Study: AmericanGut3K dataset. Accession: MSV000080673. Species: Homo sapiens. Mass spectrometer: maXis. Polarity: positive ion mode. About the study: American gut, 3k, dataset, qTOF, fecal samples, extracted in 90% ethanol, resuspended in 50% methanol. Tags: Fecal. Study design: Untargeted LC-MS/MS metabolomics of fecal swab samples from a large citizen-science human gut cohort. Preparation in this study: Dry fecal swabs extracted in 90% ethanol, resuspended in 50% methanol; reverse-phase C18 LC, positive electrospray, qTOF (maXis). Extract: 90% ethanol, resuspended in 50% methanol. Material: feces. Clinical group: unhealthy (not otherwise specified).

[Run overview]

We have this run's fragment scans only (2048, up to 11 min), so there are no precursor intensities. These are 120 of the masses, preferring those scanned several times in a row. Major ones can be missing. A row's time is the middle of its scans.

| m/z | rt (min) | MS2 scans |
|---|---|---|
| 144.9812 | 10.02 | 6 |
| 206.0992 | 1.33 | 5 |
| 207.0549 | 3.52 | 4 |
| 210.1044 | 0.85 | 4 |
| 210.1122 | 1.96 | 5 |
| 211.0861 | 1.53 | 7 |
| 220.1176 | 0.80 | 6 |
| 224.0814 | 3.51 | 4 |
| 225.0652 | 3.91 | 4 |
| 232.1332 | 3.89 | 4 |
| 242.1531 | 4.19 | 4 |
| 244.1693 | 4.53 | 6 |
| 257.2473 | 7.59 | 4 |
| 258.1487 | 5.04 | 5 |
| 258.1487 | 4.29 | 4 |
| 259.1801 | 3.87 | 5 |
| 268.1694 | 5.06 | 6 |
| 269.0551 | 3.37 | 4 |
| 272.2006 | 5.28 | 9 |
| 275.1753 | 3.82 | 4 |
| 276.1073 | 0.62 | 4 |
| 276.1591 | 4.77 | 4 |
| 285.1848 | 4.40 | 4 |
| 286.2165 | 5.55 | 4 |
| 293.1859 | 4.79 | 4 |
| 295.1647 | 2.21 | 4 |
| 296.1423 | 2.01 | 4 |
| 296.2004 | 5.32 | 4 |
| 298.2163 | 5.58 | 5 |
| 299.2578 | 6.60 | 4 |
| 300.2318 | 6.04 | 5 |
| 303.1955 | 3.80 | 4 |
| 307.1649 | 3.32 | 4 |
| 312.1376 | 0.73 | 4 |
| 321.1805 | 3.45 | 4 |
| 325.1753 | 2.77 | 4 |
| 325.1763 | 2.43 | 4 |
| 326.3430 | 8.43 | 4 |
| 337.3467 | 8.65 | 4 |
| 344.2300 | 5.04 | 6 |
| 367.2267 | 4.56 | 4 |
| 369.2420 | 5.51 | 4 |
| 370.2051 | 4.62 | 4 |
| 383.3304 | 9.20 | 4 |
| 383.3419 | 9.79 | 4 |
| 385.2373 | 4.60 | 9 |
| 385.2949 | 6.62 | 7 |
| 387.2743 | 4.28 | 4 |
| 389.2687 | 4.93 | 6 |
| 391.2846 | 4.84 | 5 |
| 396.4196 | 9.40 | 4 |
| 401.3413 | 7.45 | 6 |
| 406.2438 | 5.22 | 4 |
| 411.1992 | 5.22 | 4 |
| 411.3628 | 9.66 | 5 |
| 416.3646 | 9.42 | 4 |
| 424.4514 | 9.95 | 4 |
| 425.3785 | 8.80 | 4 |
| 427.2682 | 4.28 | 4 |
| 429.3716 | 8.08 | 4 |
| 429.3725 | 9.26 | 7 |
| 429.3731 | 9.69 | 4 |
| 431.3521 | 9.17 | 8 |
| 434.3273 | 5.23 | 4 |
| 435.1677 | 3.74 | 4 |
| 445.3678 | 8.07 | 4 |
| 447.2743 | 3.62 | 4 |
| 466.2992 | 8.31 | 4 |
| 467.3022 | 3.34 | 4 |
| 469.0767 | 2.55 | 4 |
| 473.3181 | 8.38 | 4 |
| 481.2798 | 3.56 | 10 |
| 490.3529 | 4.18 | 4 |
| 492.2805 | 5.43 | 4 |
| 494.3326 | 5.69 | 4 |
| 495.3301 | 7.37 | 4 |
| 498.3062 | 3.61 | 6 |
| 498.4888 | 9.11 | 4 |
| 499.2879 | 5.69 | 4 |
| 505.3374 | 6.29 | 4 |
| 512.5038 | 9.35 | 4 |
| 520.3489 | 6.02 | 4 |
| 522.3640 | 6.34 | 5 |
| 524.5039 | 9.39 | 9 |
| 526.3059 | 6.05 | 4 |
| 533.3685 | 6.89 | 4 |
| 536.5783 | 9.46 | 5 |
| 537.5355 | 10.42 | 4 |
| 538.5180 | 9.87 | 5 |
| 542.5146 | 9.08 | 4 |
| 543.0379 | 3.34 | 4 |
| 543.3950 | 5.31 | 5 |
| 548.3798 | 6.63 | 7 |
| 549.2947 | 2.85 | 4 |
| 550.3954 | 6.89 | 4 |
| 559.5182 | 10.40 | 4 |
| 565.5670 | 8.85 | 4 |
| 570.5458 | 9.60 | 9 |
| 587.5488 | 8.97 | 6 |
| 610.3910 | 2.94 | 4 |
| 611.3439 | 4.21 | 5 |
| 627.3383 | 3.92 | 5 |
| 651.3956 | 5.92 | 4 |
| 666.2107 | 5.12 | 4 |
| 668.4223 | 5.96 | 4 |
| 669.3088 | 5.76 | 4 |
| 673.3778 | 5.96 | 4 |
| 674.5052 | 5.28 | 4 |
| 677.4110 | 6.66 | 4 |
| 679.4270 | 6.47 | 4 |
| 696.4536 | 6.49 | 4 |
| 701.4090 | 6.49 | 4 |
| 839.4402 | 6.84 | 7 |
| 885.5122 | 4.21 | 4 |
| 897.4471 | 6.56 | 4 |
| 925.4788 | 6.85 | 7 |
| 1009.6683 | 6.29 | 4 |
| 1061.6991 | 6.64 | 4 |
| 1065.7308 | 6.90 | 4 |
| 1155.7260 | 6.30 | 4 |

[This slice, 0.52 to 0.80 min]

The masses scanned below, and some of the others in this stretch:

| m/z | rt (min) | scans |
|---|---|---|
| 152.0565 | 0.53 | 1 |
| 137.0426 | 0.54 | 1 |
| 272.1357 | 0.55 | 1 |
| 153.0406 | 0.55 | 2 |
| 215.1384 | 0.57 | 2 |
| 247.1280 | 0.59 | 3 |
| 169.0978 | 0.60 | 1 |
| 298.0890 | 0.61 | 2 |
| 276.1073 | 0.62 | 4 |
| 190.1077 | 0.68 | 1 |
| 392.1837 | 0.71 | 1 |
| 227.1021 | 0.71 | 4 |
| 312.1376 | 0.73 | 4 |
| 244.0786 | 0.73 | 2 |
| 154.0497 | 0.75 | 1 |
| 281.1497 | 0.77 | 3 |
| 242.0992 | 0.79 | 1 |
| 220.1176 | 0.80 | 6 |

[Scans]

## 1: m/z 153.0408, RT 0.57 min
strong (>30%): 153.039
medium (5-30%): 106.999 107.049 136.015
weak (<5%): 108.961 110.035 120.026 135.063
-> Tentatively Oxypurinol, O=c1nc2[nH][nH]cc-2c(=O)[nH]1 (C5H4N4O2, [M+H]+).

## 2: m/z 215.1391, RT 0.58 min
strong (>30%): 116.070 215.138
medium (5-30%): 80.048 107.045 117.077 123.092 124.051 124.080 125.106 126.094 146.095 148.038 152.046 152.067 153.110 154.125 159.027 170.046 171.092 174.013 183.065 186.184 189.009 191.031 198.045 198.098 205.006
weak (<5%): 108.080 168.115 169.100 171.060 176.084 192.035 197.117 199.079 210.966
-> Tentative composition C10H19N2O3+. Class: Carboxylic acids and derivatives.
Assigned peaks: 107.045 C2H7N2O3+; 116.070 C5H10NO2+ loss of C5H9NO; 123.092 C7H11N2+ loss of C3H8O3; 124.051 C7H8O2+•; 125.106 C7H13N2+ loss of C3H6O3; 215.138 precursor

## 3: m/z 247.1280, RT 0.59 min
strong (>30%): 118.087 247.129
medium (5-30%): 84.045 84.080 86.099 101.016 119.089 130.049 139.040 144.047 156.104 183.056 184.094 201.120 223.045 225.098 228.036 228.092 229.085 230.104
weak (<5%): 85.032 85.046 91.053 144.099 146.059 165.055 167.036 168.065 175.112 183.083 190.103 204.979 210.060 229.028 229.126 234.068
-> C10H19N2O5+; most likely C10H18N2O5 as [M+H]+. No structure assigned.

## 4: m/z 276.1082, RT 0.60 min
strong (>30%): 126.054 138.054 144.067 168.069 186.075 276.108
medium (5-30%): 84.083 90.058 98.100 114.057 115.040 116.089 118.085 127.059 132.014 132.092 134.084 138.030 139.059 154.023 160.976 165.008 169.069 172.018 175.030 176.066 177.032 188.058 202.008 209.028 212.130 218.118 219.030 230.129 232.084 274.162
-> The ion is C11H18NO7+. A better scan would help confirm this.

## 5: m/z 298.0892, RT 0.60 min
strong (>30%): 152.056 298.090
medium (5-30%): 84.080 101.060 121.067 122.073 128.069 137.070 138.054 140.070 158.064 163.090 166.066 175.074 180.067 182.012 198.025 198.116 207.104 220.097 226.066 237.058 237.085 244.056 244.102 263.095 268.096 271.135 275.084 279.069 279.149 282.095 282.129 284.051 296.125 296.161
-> Tentative composition C11H17NNaO7+. This ion alone may not settle the call.

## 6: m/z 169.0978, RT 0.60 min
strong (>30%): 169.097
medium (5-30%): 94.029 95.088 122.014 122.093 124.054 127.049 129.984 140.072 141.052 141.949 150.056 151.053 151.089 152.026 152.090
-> Tentative composition C8H13N2O2+. A better scan would help confirm this.

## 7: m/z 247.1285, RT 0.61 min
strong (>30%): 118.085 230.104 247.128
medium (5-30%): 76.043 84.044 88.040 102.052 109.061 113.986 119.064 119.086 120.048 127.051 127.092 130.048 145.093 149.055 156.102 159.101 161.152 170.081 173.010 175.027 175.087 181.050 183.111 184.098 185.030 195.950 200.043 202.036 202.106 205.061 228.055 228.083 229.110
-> Tentative composition C10H19N2O5+.

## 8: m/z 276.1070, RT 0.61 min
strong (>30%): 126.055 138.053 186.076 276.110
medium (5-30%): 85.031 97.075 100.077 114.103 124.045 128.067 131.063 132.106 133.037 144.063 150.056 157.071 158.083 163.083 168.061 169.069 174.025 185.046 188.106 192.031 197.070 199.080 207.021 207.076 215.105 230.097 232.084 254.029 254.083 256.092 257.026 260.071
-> Tentative composition C11H18NO7+.

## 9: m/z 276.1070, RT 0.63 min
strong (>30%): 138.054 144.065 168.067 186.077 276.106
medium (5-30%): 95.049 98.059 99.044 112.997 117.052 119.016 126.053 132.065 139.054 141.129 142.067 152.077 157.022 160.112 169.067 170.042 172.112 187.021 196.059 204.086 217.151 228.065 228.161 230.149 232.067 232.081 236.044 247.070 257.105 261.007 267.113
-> Tentative composition C11H18NO7+.
Assigned peaks: 95.049 C6H7O+; 99.044 C5H7O2+; 132.065 C5H10NO3+; 138.054 C7H8NO2+; 144.065 C6H10NO3+; 204.086 C8H14NO5+ loss of C3H4O2; 232.081 C9H14NO6+ loss of C2H4O; 276.106 precursor

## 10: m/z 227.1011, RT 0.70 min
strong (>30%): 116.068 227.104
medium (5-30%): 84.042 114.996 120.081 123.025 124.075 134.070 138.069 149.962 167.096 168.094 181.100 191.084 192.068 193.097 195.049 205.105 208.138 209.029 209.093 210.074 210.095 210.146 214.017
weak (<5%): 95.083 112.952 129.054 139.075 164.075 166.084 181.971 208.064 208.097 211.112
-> The ion is C10H15N2O4+. A better scan would help confirm this.

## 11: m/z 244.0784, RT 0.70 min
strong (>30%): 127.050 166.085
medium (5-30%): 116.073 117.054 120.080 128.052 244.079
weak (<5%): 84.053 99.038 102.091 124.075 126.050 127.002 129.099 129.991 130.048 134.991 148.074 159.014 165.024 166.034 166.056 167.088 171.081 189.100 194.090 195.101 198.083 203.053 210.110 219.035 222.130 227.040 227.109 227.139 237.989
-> Small ions: 127.050 C5H7N2O2+, 120.080 C8H10N+, 117.054 C5H9O3+. Commonly read as 120.080 (phenylalanine immonium), though other structures fit. Formula: undetermined. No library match.

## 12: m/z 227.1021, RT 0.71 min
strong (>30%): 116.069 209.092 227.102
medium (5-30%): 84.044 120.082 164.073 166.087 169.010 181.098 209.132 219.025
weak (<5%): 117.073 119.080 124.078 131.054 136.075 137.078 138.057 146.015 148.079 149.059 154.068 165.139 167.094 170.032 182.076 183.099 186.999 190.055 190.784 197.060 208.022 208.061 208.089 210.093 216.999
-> C10H15N2O4+; most likely C10H14N2O4 as [M+H]+. No structure assigned.

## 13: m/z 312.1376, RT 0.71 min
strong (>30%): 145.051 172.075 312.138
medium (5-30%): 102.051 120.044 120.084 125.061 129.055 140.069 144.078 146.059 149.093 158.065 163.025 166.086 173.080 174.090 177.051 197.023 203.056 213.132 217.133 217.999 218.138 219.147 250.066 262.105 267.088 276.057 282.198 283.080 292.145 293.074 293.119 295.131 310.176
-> Small ions: 166.086 C9H12NO2+, 129.055 C6H9O3+. Formula: undetermined. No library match.

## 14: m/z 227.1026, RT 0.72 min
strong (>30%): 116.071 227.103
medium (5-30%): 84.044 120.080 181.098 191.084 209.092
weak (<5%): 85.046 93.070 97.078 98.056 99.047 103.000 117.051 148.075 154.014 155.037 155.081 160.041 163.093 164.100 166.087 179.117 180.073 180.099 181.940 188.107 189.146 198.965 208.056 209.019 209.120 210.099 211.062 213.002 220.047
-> C10H15N2O4+; most likely C10H14N2O4 as [M+H]+. No structure assigned.
Candidates for C10H14N2O4 [M+H]+, with the chance of each: 14% PyroGlu-Pro, O=C1CCC(C(=O)N2CCCC2C(=O)O)N1; 86% not listed
Assigned peaks: 84.044 C4H6NO+; 93.070 C7H9+; 116.071 C5H10NO2+; 120.080 C8H10N+; 148.075 C9H10NO+ loss of CH5NO3; 155.081 C7H11N2O2+ loss of C3H4O2; 166.087 C9H12NO2+ loss of CH3NO2; 209.092 C10H13N2O3+ loss of H2O; 210.099 C10H14N2O3+•; 227.103 precursor

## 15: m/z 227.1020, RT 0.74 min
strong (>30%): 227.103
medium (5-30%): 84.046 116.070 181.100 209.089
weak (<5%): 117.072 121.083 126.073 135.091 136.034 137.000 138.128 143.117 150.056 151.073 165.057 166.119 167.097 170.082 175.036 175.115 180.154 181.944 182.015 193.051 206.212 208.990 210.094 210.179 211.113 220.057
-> The ion is C10H15N2O4+. A better scan would help confirm this.

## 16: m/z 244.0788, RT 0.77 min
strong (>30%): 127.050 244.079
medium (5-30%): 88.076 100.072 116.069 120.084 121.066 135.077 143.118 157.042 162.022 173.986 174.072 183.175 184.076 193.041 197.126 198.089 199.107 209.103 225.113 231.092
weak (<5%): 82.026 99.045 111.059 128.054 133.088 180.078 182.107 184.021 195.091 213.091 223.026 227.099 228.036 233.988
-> Tentative composition C8H15NNaO6+. This ion alone may not settle the call.

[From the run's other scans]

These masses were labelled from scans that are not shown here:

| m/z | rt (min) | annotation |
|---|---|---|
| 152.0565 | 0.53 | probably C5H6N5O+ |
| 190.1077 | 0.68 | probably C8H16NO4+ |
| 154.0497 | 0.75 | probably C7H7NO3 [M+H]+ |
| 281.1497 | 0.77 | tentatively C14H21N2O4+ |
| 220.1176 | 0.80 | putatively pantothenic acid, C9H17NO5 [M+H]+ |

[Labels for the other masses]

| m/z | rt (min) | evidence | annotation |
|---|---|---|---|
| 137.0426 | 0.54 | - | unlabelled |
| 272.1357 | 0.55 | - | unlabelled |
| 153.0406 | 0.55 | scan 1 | tentatively Oxypurinol, C5H4N4O2 [M+H]+ |
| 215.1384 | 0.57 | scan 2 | tentatively C10H19N2O3+ |
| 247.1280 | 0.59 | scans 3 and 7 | probably C10H18N2O5 [M+H]+ |
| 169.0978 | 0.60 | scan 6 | tentatively C8H13N2O2+ |
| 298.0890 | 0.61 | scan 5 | tentatively C11H17NNaO7+ |
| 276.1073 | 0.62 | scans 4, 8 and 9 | probably C11H18NO7+ |
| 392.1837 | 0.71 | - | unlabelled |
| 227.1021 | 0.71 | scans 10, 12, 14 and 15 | probably C10H14N2O4 [M+H]+ |
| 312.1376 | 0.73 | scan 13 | unlabelled |
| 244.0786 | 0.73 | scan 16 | tentatively C8H15NNaO6+ |
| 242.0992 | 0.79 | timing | probably [M+Na]+ of the molecule that gives 220.1176 (putatively pantothenic acid) |

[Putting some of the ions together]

- At 0.80 min, 2 masses probably come from one molecule, putatively pantothenic acid (C9H17NO5): 220.1176 [M+H]+ and 242.0992 [M+Na]+.